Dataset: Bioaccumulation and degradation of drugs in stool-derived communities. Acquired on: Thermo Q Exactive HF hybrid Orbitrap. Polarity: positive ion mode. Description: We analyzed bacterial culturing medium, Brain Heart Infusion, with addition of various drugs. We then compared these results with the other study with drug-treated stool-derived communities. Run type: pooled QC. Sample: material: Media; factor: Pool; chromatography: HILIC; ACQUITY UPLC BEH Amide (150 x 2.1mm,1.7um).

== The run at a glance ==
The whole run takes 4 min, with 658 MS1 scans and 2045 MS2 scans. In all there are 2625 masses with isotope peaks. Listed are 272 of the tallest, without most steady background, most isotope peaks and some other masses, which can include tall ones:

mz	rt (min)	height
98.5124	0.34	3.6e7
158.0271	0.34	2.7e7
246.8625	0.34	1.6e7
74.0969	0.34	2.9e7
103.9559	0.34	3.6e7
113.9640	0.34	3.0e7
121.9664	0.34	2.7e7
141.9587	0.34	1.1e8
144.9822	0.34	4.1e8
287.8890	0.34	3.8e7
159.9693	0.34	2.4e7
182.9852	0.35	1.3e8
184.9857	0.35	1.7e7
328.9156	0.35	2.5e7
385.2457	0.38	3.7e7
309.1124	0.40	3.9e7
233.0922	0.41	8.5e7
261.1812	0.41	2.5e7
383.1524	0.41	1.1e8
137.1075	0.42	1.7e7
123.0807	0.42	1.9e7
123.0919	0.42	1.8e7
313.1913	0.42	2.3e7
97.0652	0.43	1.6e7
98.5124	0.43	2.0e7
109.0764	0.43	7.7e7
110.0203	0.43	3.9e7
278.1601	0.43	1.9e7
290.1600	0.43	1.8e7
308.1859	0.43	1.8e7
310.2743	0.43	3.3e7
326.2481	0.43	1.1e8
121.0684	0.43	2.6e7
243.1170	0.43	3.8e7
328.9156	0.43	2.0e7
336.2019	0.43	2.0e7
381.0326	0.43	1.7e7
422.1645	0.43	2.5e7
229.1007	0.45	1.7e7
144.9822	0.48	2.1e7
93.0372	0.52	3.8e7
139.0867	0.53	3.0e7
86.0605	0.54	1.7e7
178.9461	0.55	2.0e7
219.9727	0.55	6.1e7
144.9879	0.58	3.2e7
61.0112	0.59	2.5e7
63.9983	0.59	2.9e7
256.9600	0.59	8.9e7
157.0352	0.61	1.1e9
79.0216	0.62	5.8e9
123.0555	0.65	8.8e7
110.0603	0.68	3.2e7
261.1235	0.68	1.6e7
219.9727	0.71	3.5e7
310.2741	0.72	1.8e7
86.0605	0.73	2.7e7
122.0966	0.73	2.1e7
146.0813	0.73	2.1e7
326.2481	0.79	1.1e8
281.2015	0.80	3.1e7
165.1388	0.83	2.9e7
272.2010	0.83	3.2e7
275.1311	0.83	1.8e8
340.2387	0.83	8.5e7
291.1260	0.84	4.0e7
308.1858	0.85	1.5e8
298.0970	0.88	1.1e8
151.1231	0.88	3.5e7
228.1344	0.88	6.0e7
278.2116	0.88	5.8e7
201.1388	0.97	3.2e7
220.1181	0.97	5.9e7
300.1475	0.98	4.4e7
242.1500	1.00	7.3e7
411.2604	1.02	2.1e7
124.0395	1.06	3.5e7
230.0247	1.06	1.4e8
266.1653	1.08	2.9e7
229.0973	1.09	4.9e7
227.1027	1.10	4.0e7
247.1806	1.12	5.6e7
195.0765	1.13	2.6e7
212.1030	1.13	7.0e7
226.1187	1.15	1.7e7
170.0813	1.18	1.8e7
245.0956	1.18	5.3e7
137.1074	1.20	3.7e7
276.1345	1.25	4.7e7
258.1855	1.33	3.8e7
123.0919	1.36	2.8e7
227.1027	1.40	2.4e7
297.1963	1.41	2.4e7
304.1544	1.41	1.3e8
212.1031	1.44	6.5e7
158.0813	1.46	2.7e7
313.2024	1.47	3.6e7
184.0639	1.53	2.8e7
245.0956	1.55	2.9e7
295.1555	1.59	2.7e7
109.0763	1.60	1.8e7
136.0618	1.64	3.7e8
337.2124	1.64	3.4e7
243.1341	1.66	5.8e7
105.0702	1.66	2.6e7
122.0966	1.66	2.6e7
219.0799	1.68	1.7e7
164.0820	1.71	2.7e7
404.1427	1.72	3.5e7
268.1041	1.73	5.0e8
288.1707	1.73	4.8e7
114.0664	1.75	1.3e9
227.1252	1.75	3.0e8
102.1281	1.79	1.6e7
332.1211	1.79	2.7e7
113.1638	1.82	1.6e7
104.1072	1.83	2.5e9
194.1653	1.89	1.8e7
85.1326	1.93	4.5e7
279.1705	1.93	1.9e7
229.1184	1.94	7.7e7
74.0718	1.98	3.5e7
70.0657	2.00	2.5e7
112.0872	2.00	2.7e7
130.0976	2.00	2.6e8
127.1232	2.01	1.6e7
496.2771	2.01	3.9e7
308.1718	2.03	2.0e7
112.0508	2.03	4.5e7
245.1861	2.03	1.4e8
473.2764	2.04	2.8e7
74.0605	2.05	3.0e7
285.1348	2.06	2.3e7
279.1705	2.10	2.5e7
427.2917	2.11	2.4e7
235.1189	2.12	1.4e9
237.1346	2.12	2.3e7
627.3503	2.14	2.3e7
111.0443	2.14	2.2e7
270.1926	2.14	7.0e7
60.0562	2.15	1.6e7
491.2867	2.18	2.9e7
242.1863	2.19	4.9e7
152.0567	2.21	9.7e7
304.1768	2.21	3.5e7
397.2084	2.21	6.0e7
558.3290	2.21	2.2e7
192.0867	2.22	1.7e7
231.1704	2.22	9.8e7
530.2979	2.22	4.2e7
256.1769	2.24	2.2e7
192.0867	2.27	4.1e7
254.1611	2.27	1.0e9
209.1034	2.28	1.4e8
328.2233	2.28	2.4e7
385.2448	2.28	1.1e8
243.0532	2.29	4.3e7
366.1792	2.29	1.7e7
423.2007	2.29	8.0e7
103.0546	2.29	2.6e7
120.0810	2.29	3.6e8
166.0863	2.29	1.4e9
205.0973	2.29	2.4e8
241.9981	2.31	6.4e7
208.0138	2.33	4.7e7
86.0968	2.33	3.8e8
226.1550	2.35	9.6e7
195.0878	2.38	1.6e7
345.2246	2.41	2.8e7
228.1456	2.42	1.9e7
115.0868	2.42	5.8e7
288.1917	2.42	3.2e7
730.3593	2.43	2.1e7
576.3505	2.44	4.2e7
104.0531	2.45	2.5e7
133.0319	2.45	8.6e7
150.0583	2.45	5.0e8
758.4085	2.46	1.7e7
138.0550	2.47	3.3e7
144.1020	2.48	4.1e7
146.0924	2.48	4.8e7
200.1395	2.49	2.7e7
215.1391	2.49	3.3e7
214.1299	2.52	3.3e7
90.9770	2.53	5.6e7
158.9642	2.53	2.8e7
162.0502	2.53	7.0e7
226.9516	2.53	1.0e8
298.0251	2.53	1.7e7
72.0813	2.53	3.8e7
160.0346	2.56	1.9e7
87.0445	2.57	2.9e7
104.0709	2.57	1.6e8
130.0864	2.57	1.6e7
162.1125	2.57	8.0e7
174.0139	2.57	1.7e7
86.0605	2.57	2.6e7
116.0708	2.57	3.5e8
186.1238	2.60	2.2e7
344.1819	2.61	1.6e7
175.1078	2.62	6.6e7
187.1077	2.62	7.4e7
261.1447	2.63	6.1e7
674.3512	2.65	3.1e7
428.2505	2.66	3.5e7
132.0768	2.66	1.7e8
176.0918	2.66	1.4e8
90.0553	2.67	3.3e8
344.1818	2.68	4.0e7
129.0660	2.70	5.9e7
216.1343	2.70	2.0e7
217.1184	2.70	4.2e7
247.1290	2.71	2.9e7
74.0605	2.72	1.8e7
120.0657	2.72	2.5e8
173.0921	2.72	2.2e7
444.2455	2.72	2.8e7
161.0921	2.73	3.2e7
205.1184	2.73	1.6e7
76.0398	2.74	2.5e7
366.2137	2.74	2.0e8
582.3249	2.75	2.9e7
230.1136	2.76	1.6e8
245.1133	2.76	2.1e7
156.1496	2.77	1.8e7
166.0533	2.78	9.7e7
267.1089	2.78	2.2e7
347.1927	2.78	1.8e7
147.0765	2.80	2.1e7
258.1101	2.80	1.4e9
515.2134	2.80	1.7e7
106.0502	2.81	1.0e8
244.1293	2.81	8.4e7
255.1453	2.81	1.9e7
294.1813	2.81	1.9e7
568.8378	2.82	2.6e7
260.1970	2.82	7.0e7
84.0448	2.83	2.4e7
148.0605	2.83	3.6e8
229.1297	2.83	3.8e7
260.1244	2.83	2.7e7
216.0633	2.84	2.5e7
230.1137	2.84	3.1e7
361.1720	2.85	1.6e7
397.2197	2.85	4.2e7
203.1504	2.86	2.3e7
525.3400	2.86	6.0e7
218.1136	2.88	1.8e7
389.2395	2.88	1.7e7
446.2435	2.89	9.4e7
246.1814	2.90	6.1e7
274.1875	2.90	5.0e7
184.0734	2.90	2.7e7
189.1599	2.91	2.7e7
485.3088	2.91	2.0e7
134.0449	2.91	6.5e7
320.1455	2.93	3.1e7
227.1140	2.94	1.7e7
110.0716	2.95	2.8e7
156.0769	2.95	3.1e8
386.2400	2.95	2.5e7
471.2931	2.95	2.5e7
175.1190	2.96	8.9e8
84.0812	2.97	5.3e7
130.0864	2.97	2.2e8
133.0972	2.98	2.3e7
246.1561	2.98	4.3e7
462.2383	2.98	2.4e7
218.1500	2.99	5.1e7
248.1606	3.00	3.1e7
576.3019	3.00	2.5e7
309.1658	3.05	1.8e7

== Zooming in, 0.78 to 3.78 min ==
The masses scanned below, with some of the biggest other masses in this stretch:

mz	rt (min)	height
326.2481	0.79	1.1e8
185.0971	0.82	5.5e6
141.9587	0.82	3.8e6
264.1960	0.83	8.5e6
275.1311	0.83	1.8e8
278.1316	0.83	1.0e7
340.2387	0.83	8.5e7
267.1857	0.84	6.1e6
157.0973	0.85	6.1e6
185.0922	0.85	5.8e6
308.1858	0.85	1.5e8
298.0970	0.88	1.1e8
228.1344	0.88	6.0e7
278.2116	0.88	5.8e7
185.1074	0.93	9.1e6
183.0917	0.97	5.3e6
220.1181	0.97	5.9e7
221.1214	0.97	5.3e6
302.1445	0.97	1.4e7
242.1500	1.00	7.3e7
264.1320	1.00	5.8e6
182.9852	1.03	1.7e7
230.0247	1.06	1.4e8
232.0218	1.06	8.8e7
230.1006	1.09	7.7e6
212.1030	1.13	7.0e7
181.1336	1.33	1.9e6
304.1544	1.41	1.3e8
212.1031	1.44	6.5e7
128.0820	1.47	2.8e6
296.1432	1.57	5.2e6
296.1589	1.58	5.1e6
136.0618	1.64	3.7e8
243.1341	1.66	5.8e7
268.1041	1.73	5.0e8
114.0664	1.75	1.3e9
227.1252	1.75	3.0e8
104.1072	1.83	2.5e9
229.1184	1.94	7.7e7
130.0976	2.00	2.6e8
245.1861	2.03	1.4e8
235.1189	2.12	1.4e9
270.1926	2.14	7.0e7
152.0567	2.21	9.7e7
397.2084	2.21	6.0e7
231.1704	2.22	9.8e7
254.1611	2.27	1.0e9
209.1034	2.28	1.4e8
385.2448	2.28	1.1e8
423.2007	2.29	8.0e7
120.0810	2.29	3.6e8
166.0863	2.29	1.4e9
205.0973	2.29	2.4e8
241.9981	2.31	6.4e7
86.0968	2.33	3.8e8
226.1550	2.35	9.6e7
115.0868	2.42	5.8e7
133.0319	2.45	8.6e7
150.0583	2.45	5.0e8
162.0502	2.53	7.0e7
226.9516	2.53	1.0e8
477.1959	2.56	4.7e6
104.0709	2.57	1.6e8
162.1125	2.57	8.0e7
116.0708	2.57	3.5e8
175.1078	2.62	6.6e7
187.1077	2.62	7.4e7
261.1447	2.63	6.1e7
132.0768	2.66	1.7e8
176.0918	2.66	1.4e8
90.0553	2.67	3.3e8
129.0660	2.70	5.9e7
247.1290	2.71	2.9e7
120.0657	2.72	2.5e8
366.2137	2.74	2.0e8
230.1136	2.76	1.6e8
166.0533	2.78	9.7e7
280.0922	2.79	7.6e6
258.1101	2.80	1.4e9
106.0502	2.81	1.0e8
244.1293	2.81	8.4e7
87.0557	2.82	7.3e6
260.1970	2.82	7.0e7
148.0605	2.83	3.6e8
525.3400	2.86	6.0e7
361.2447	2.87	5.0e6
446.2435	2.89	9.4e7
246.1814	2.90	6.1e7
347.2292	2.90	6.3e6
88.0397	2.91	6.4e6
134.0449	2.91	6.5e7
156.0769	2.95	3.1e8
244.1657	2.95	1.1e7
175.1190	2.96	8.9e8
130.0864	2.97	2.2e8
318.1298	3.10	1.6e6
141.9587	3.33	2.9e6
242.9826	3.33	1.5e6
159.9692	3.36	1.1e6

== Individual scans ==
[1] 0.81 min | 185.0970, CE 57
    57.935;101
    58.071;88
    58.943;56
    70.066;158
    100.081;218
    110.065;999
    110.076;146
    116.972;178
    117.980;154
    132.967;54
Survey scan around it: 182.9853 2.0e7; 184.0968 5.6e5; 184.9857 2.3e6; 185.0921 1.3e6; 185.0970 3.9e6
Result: Neutral losses: C2H5NO2 to 110.065.

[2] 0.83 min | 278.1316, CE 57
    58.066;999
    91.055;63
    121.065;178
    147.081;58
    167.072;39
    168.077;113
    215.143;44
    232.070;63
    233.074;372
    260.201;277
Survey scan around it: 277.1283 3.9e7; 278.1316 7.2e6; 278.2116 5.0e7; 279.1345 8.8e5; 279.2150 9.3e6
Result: The ion is C14H18N3O3+. (p = 0.95) Class: Carboxylic acids and derivatives. The selected precursor is its M+2 isotope peak. The spectrum may be mixed.

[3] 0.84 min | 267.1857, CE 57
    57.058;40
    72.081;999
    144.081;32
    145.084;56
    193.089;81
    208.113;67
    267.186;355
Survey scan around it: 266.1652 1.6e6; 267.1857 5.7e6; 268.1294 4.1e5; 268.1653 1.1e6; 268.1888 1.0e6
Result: Likely desipramine, CNCCCN1c2ccccc2CCc2ccccc21 (C18H22N2, [M+H]+). (p = 0.87). Class: Benzazepines.
Chance of each structure for C18H22N2 [M+H]+:
  desipramine, CNCCCN1c2ccccc2CCc2ccccc21, p=87%
  other, p=13%
Peak assignments:
  m/z 267.186 precursor
  m/z 208.113 C15H14N+ (piece *CN1c2ccccc2CCc2ccccc21)
  m/z 72.081 C4H10N+ (piece *CCCNC)

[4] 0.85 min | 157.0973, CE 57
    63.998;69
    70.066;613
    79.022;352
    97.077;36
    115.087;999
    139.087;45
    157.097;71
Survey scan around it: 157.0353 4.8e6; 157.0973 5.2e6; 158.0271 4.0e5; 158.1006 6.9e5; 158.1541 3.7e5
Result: Likely formula C7H12N2O2 ([M+H]+, ion C7H13N2O2+). (p = 0.82).
Chance of each structure for C7H12N2O2 [M+H]+:
  CC(=O)NC1CCCNC1=O, p=33%
  other, p=67%
Peak assignments:
  m/z 157.097 precursor
  m/z 139.087 C7H11N2O+ (H2O lost)
  m/z 115.087 C5H11N2O+ (C2H2O lost)
  m/z 70.066 C4H8N+ (C3H5NO2 lost)

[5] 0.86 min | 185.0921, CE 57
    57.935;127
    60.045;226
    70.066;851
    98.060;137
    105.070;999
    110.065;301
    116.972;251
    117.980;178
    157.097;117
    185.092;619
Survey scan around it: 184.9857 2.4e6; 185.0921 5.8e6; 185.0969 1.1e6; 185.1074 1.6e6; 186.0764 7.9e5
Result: The ion is C8H13N2O3+.

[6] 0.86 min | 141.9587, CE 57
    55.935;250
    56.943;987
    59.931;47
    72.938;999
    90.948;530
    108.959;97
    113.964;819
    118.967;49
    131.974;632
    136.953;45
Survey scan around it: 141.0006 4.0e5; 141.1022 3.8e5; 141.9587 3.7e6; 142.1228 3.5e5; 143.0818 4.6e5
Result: Reads as inorganic or metal-containing ion. (p = 0.80)

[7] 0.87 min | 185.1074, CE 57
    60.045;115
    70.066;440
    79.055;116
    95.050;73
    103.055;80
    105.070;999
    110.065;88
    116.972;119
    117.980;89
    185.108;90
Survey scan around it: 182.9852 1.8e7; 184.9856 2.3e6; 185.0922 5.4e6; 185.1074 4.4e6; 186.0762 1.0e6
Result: [M]+ of C12H13N2; a weak lead is 1-[(3-methylphenyl)methyl]pyrazin-1-ium, Cc1cccc(C[n+]2ccncc2)c1 or something close to it. (p = 0.52) The spectrum may be mixed.
Chance of each structure for C12H13N2 [M]+:
  1-[(3-methylphenyl)methyl]pyrazin-1-ium, Cc1cccc(C[n+]2ccncc2)c1, p=43%
  1-[(4-methylphenyl)methyl]pyrazin-1-ium, Cc1ccc(C[n+]2ccncc2)cc1, p=14%
  1-[(2-methylphenyl)methyl]pyrazin-1-ium, Cc1ccccc1C[n+]1ccncc1, p=7%
  1-(2-phenylethyl)pyrazin-1-ium, c1ccc(CC[n+]2ccncc2)cc1, p=4%
  other, p=32%
Peak assignments:
  m/z 185.108 precursor
  m/z 105.070 C8H9+ (C4H4N2 lost)
  m/z 103.055 C8H7+ (C4H6N2 lost)
  m/z 79.055 C6H7+
  m/z 70.066 C4H8N+

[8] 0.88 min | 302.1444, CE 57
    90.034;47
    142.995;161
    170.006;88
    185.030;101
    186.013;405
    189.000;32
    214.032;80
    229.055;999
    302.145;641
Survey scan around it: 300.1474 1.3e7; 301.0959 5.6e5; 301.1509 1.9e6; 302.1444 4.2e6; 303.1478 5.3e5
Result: The ion is C14H23ClN3O2+. The selected precursor is its M+2 isotope peak.

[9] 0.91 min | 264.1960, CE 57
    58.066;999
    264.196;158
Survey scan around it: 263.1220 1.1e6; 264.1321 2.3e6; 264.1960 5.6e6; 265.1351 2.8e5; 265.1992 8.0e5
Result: Likely formula C16H25NO2 ([M+H]+, ion C16H26NO2+). (p = 0.72).
Chance of each structure for C16H25NO2 [M+H]+:
  Tramadol, COc1cccc(C2(O)CCCCC2CN(C)C)c1, p=27%
  other, p=73%
Peak assignments:
  m/z 264.196 precursor
  m/z 58.066 C3H8N+

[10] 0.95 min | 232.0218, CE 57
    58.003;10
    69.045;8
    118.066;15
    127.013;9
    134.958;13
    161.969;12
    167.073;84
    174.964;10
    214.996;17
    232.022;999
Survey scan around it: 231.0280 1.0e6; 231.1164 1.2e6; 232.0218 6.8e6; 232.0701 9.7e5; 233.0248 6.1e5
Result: The ion is C9H10Cl2N3+. The selected precursor is its M+2 isotope peak.

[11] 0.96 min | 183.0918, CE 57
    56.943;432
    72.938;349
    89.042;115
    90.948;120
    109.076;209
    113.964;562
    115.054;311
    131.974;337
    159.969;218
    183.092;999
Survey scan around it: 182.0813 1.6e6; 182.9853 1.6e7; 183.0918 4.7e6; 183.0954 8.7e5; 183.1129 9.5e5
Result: Best ion formula, uncertain: C12H11N2+. Much of the strong signal is not assigned to this ion. The spectrum may be mixed.

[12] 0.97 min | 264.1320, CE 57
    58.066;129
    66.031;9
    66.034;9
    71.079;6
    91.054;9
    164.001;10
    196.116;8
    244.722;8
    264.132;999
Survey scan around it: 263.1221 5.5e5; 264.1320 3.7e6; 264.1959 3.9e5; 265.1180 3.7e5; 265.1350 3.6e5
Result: [M+Na]+ of C11H19N3O3; a weak lead is CC(C)CC1NC(=O)C(CCC(N)=O)NC1=O or something close to it. (p = 0.59). Class: Carboxylic acids and derivatives. This ion alone may not settle the call.
Peak assignments:
  m/z 264.132 precursor
  m/z 91.054 C7H7+
  m/z 66.034 C4H4N+
  m/z 66.031 C2H5NNa+
  m/z 58.066 C3H8N+

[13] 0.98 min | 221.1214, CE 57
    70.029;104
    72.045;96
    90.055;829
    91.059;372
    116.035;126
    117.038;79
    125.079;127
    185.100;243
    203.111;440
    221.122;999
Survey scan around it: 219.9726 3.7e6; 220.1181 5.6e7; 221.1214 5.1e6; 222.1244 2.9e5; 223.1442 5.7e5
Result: The ion is C9H18NO5+. The selected precursor is its M+1 isotope peak.

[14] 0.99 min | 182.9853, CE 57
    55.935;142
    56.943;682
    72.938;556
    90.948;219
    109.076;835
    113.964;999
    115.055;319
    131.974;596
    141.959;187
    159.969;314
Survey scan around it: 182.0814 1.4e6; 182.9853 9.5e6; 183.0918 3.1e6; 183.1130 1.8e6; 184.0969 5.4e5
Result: Reads as inorganic or metal-containing ion. (p = 0.80)

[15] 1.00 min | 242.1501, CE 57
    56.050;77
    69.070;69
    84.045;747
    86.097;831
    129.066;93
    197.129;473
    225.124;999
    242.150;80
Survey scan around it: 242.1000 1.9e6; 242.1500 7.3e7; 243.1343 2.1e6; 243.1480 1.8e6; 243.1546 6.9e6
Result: Appears at about the same time as scan 12, and the two masses fit one molecule, C11H19N3O3, as [M+Na]+ there and [M+H]+ here. [M+H]+ of C11H19N3O3; a weak lead is CC(C)CC1NC(=O)C(CCC(N)=O)NC1=O or something close to it. (p = 0.64). Class: Carboxylic acids and derivatives.
Peak assignments:
  m/z 242.150 precursor
  m/z 225.124 C11H17N2O3+ (NH3 lost)
  m/z 197.129 C10H17N2O2+ (CH3NO lost)
  m/z 129.066 C5H9N2O2+
  m/z 86.097 C5H12N+
  m/z 84.045 C4H6NO+
  m/z 69.070 C5H9+
  m/z 56.050 C3H6N+

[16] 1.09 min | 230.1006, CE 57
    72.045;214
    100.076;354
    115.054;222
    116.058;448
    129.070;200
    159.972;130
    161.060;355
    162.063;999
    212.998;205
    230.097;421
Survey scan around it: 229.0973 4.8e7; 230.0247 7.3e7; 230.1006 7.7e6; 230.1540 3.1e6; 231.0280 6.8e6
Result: The ion is C13H13N2O2+. The selected precursor is its M+1 isotope peak. The spectrum may be mixed.

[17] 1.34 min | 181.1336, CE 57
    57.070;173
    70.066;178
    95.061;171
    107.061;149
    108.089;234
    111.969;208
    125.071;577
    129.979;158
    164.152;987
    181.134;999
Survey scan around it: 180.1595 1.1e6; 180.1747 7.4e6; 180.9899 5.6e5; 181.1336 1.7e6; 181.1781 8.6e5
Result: The ion is C10H17N2O+. The spectrum may be mixed.

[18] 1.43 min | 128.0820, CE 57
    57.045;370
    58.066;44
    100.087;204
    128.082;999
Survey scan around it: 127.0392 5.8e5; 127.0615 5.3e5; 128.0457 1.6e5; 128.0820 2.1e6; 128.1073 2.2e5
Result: Likely formula C5H9N3O ([M+H]+, ion C5H10N3O+). (p = 0.74).
Peak assignments:
  m/z 128.082 precursor
  m/z 100.087 C4H10N3+ (CO lost)
  m/z 58.066 C3H8N+ (C2H2N2O lost)
  m/z 57.045 C2H5N2+ (C3H5NO lost)

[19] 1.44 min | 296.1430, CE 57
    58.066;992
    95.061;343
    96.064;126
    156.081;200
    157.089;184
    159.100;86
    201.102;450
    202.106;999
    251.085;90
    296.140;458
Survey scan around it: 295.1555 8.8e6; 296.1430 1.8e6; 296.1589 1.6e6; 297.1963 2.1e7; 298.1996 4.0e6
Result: Likely sumatriptan, CNS(=O)(=O)Cc1ccc2[nH]cc(CCN(C)C)c2c1 (C14H21N3O2S, [M+H]+). (p = 0.80). Class: Indoles and derivatives.
Chance of each structure for C14H21N3O2S [M+H]+:
  sumatriptan, CNS(=O)(=O)Cc1ccc2[nH]cc(CCN(C)C)c2c1, p=80%
  other, p=20%
Peak assignments:
  m/z 296.140 precursor
  m/z 251.085 C12H15N2O2S+ (C2H7N lost)
  m/z 201.102 C12H13N2O+
  m/z 157.089 C11H11N+•
  m/z 156.081 C11H10N+
  m/z 95.061 C5H7N2+
  m/z 58.066 C3H8N+ dimethyliminium

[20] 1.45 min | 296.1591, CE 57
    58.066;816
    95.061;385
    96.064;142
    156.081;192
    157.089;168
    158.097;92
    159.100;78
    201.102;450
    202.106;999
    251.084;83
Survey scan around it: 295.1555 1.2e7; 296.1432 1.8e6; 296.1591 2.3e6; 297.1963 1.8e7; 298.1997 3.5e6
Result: The ion is C17H19N4O+. (p = 0.98) Class: Indoles and derivatives. The selected precursor is its M+1 isotope peak.

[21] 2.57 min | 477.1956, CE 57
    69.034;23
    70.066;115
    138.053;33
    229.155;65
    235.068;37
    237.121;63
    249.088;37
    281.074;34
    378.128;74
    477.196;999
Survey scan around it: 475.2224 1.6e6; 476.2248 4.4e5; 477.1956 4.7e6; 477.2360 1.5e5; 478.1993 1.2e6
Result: Likely formula C20H30N4O8 ([M+Na]+, ion C20H30N4NaO8+). (p = 0.90).
Chance of each structure for C20H30N4O8 [M+Na]+:
  CC(C)C(NC(=O)C1CCCN1C(=O)C(CCC(=O)O)NC(=O)C1CCC(=O)N1)C(=O)O (in silico), p=12%
  other, p=88%
Peak assignments:
  m/z 477.196 precursor
  m/z 378.128 C15H21N3NaO7+ (C5H9NO lost)
  m/z 281.074 C7H13N4O8+
  m/z 235.068 C6H11N4O6+
  m/z 229.155 C11H21N2O3+
  m/z 138.053 C5H9NNaO2+
  m/z 70.066 C4H8N+
  m/z 69.034 C4H5O+

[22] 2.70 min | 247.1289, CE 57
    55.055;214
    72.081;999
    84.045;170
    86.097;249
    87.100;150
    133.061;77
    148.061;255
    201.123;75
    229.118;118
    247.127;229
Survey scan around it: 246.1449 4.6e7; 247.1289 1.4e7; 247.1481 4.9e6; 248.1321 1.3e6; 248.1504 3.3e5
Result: [M+H]+ of C10H18N2O5. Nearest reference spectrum Val-Glu, CC(C)C(N)C(=O)NC(CCC(=O)O)C(=O)O; the fit is partial, so an isomer is as likely. Compound class: Organic acids and derivatives > Carboxylic acids and derivatives.
Peak assignments:
  m/z 247.127 precursor
  m/z 148.061 C5H10NO4+ (C5H9NO lost)
  m/z 84.045 C4H6NO+
  m/z 72.081 C4H10N+
  m/z 55.055 C4H7+

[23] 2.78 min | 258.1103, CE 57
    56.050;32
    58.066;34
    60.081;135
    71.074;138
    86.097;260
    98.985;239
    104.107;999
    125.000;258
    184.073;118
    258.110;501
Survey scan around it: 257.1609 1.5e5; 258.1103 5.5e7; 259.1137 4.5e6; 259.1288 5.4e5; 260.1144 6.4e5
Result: [M+H]+, C8H20NO6P, C[N+](C)(C)CCOP(=O)([O-])OCC(O)CO, Glycero-3-phosphocholine [level 2]. Belongs to Glycerophospholipids.
Peak assignments:
  m/z 258.110 precursor
  m/z 184.073 C5H15NO4P+ (C3H6O2 lost)
  m/z 125.000 C2H6O4P+
  m/z 104.107 C5H14NO+
  m/z 98.985 H4O4P+
  m/z 86.097 C5H12N+
  m/z 60.081 C3H10N+
  m/z 58.066 C3H8N+
  m/z 56.050 C3H6N+

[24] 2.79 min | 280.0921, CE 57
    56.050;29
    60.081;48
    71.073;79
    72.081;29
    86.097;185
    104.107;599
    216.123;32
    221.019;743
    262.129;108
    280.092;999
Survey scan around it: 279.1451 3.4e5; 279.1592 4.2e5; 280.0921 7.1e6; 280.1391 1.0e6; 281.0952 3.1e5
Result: Comes out with scan 23, and together they fit one molecule, C8H20NO6P, as [M+H]+ there and [M+Na]+ here. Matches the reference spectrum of Glycero-3-phosphocholine. Formula C8H20NO6P, ion [M+Na]+, structure C[N+](C)(C)CCOP(=O)([O-])OCC(O)CO. Compound class: Lipids and lipid-like molecules > Glycerophospholipids.
Peak assignments:
  m/z 280.092 precursor
  m/z 221.019 C5H11NaO6P+ (piece *CCOP(=O)([O-])OCC(O)CO)
  m/z 104.107 C5H14NO+ choline
  m/z 86.097 C5H12N+
  m/z 60.081 C3H10N+ protonated trimethylamine

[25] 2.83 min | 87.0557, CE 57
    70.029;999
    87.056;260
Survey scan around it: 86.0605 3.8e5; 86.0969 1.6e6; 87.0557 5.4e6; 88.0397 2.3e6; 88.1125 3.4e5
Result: The ion is C3H7N2O+. (p = 1.00).
Chance of each structure for C3H6N2O [M+H]+:
  2-Imidazolidinone, O=C1NCCN1, p=14%
  2-aminoprop-2-enamide, C=C(N)C(N)=O, p=4%
  other, p=82%
Peak assignments:
  m/z 87.056 precursor
  m/z 70.029 C3H4NO+ (NH3 lost)

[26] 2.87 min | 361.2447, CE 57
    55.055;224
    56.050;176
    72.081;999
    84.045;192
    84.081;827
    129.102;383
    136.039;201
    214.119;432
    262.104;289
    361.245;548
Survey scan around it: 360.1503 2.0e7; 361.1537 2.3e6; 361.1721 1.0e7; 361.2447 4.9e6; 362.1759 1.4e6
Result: Likely formula C16H32N4O5 ([M+H]+, ion C16H33N4O5+). (p = 0.92).
Peak assignments:
  m/z 361.245 precursor
  m/z 214.119 C9H16N3O3+
  m/z 136.039 C7H6NO2+
  m/z 129.102 C6H13N2O+
  m/z 84.081 C5H10N+
  m/z 84.045 C4H6NO+
  m/z 72.081 C4H10N+
  m/z 56.050 C3H6N+
  m/z 55.055 C4H7+

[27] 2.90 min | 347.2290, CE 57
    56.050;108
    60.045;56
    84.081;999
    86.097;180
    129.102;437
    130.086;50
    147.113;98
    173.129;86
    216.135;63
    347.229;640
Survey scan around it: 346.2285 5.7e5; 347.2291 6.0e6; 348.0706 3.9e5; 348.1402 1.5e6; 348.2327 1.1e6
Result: Likely formula C15H30N4O5 ([M+H]+, ion C15H31N4O5+). (p = 0.96). Class: Polypeptides.
Chance of each structure for C15H30N4O5 [M+H]+:
  threonylvalyllysine, CC(C)C(NC(=O)C(N)C(C)O)C(=O)NC(CCCCN)C(=O)O, p=49%
  other, p=51%
Peak assignments:
  m/z 347.229 precursor
  m/z 216.135 C9H18N3O3+
  m/z 173.129 C8H17N2O2+
  m/z 147.113 C6H15N2O2+
  m/z 130.086 C6H12NO2+
  m/z 129.102 C6H13N2O+
  m/z 86.097 C5H12N+
  m/z 84.081 C5H10N+
  m/z 60.045 C2H6NO+
  m/z 56.050 C3H6N+

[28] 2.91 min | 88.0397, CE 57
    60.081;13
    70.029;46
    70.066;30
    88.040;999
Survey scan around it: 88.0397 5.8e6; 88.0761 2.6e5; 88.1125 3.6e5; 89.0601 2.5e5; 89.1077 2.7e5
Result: Likely formula C3H5NO2 ([M+H]+, ion C3H6NO2+). (p = 0.91).
Chance of each structure for C3H5NO2 [M+H]+:
  2-Oxazolidinone, O=C1NCCO1, p=25%
  Dehydroalanine, C=C(N)C(=O)O, p=23%
  3-aminooxetan-2-one, NC1COC1=O, p=4%
  aziridine-2-carboxylic acid, O=C(O)C1CN1, p=4%
  other, p=44%
Peak assignments:
  m/z 88.040 precursor
  m/z 70.029 C3H4NO+ (H2O lost)

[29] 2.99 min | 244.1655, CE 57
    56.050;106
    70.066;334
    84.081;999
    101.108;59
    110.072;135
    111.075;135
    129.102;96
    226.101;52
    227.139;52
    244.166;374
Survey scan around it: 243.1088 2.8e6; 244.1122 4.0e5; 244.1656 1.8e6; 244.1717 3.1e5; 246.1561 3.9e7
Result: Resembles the [M+H]+ spectrum of H-Lys-Leu-OH (CC(C)CC(NC(=O)C(N)CCCCN)C(=O)O, m/z 260.1969); the precursor differs by -CH4. 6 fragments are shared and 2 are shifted. Formula C11H21N3O3, [M+H]+. Treat the relationship as a lead only.
Peak assignments:
  m/z 244.166 precursor
  m/z 227.139 C11H19N2O3+ (NH3 lost)
  m/z 129.102 C6H13N2O+
  m/z 101.108 C5H13N2+
  m/z 84.081 C5H10N+
  m/z 70.066 C4H8N+
  m/z 56.050 C3H6N+

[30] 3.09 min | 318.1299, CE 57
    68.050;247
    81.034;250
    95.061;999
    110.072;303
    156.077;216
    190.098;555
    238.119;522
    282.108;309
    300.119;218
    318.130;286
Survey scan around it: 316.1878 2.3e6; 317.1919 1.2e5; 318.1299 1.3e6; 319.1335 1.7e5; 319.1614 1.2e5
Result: Likely formula C12H19N3O7 ([M+H]+, ion C12H20N3O7+). (p = 0.96). Class: Carboxylic acids and derivatives.
Chance of each structure for C12H19N3O7 [M+H]+:
  <small>D</small>-Fructose-<small>L</small>-histidine, O=C(O)C(Cc1cnc[nH]1)NCC(=O)C(O)C(O)C(O)CO, p=20%
  N-(1-Deoxy-1-fructosyl)histidine, O=C(O)C(Cc1c[nH]cn1)NCC1(O)OC(CO)C(O)C1O, p=12%
  O=C(O)C(Cc1cnc[nH]1)NCC1(O)OCC(O)C(O)C1O, p=5%
  other, p=63%
Peak assignments:
  m/z 318.130 precursor
  m/z 300.119 C12H18N3O6+ (H2O lost)
  m/z 282.108 C12H16N3O5+ (2 H2O lost)
  m/z 238.119 C11H16N3O3+ (CH4O4 lost)
  m/z 190.098 C10H12N3O+
  m/z 156.077 C6H10N3O2+
  m/z 110.072 C5H8N3+
  m/z 95.061 C5H7N2+
  m/z 81.034 C5H5O+
  m/z 68.050 C4H6N+

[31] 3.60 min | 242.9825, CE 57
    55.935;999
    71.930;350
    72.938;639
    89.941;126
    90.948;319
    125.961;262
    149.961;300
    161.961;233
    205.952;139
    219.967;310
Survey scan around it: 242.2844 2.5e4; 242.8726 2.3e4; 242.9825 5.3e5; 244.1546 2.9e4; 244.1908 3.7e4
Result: Reads as inorganic or metal-containing ion. (p = 0.80)

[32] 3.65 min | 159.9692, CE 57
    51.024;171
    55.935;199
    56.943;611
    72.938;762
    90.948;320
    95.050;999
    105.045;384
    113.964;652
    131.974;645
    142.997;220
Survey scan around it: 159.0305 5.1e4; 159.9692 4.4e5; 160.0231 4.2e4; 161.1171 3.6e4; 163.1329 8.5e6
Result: Reads as iron adduct ion (FeC3H6NO3+). (p = 0.97)

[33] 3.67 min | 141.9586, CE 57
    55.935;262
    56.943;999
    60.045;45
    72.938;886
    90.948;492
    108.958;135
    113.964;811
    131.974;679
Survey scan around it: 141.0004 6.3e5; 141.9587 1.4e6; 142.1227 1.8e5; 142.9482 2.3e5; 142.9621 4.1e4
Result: Reads as inorganic or metal-containing ion. (p = 0.80)

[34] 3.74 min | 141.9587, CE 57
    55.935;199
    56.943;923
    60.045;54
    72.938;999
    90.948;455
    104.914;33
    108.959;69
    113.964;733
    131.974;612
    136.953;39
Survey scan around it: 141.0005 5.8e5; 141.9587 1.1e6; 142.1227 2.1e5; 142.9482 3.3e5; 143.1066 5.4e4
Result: Reads as inorganic or metal-containing ion. (p = 0.80)

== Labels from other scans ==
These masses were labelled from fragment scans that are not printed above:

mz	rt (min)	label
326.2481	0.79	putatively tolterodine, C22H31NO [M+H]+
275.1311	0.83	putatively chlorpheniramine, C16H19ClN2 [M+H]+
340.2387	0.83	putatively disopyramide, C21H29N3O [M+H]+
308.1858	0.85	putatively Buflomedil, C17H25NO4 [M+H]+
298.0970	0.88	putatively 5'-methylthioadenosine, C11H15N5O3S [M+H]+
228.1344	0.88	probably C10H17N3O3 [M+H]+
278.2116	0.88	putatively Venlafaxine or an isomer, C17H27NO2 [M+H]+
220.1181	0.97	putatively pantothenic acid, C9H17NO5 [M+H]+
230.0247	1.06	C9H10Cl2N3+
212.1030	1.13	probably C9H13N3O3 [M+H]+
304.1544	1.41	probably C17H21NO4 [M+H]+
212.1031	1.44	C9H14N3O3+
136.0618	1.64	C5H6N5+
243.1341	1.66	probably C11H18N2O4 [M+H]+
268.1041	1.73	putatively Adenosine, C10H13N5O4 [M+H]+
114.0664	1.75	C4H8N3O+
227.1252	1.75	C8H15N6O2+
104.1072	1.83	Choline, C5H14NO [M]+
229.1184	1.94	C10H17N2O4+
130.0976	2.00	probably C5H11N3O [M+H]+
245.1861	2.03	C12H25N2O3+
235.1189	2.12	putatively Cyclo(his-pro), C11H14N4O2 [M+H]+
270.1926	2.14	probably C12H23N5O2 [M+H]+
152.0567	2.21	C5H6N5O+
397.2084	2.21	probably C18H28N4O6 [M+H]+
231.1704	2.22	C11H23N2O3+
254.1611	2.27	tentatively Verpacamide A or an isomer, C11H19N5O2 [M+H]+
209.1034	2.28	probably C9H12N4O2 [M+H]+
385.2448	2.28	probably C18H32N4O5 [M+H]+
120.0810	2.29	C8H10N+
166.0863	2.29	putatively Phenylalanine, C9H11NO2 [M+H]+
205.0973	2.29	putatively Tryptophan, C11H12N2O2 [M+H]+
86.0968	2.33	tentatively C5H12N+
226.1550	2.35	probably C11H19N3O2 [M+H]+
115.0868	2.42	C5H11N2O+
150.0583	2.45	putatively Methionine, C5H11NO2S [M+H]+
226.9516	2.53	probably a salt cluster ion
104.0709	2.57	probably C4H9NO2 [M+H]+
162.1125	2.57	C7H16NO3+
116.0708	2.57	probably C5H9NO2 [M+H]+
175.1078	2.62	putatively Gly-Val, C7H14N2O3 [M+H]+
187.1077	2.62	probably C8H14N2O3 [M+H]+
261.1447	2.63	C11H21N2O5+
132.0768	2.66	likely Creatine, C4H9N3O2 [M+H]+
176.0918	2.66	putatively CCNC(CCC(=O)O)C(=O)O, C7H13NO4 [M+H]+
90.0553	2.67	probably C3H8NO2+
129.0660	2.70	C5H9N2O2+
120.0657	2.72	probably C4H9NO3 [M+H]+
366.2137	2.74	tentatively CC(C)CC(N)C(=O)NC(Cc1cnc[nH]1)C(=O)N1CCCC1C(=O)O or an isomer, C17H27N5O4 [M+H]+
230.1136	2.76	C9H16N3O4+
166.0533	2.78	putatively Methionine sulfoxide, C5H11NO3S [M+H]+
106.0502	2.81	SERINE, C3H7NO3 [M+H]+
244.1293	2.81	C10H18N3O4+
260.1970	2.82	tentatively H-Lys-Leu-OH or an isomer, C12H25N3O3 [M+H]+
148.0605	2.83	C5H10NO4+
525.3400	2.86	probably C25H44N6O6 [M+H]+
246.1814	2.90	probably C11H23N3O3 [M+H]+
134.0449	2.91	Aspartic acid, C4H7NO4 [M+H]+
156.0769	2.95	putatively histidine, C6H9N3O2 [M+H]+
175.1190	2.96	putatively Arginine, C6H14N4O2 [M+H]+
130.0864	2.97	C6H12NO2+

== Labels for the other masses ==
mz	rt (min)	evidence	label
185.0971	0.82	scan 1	unknown
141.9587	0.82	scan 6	probably an inorganic or metal-containing ion
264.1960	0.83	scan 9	probably C16H25NO2 [M+H]+
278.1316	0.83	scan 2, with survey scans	probably an isotope peak of 275.1311
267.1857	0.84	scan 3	likely desipramine, C18H22N2 [M+H]+
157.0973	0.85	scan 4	probably C7H12N2O2 [M+H]+
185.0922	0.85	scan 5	probably C8H13N2O3+
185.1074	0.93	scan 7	tentatively 1-[(3-methylphenyl)methyl]pyrazin-1-ium or an isomer, C12H13N2 [M]+ (the spectrum may be mixed)
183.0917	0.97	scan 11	tentatively C12H11N2+ (the spectrum may be mixed)
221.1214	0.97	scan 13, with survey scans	probably an isotope peak of 220.1181
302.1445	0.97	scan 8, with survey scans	probably an isotope peak of 300.1475
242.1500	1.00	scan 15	tentatively CC(C)CC1NC(=O)C(CCC(N)=O)NC1=O or an isomer, C11H19N3O3 [M+H]+
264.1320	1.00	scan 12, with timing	probably [M+Na]+ of the molecule that gives 242.1500 (tentatively CC(C)CC1NC(=O)C(CCC(N)=O)NC1=O or an isomer)
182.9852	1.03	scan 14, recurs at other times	probably an inorganic or metal-containing ion (perhaps background, or a peak's tail)
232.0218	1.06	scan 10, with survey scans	probably an isotope peak of 230.0247
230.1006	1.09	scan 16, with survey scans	probably an isotope peak of 227.1027
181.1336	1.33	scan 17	probably C10H17N2O+ (the spectrum may be mixed)
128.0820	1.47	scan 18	probably C5H9N3O [M+H]+
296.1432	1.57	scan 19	likely sumatriptan, C14H21N3O2S [M+H]+
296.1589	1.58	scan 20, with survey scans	probably an isotope peak of 295.1555
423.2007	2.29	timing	probably [M+K]+ of the molecule that gives 385.2448 (C18H32N4O5)
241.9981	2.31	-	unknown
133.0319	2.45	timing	probably [M+H-NH3]+ of the molecule that gives 150.0583 (putatively Methionine)
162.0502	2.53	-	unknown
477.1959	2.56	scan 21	probably C20H30N4O8 [M+Na]+
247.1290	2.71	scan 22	tentatively Val-Glu or an isomer, C10H18N2O5 [M+H]+
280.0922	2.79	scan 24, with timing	probably [M+Na]+ of the molecule that gives 258.1101 (putatively Glycero-3-phosphocholine)
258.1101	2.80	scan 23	putatively Glycero-3-phosphocholine, C8H20NO6P [M+H]+
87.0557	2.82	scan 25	C3H7N2O+
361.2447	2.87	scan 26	probably C16H32N4O5 [M+H]+
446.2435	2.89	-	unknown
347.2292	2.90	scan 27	probably C15H30N4O5 [M+H]+
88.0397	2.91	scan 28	probably C3H5NO2 [M+H]+
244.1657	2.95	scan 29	probably C11H21N3O3 [M+H]+
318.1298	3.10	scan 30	probably C12H19N3O7 [M+H]+
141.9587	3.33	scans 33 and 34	probably an inorganic or metal-containing ion
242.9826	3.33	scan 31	probably an inorganic or metal-containing ion
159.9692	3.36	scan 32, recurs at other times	probably an iron adduct ion (perhaps background, or a peak's tail)

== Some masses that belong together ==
- At 1.00 min, 2 masses probably come from one molecule, tentatively CC(C)CC1NC(=O)C(CCC(N)=O)NC1=O or an isomer (C11H19N3O3): 242.1500 [M+H]+ and 264.1320 [M+Na]+.
- At 2.28 min, 2 masses probably come from one molecule, C18H32N4O5: 385.2448 [M+H]+ and 423.2007 [M+K]+.
- At 2.45 min, 2 masses probably come from one molecule, putatively Methionine (C5H11NO2S): 150.0583 [M+H]+ and 133.0319 [M+H-NH3]+.
- At 2.80 min, 2 masses probably come from one molecule, putatively Glycero-3-phosphocholine (C8H20NO6P): 258.1101 [M+H]+ and 280.0922 [M+Na]+.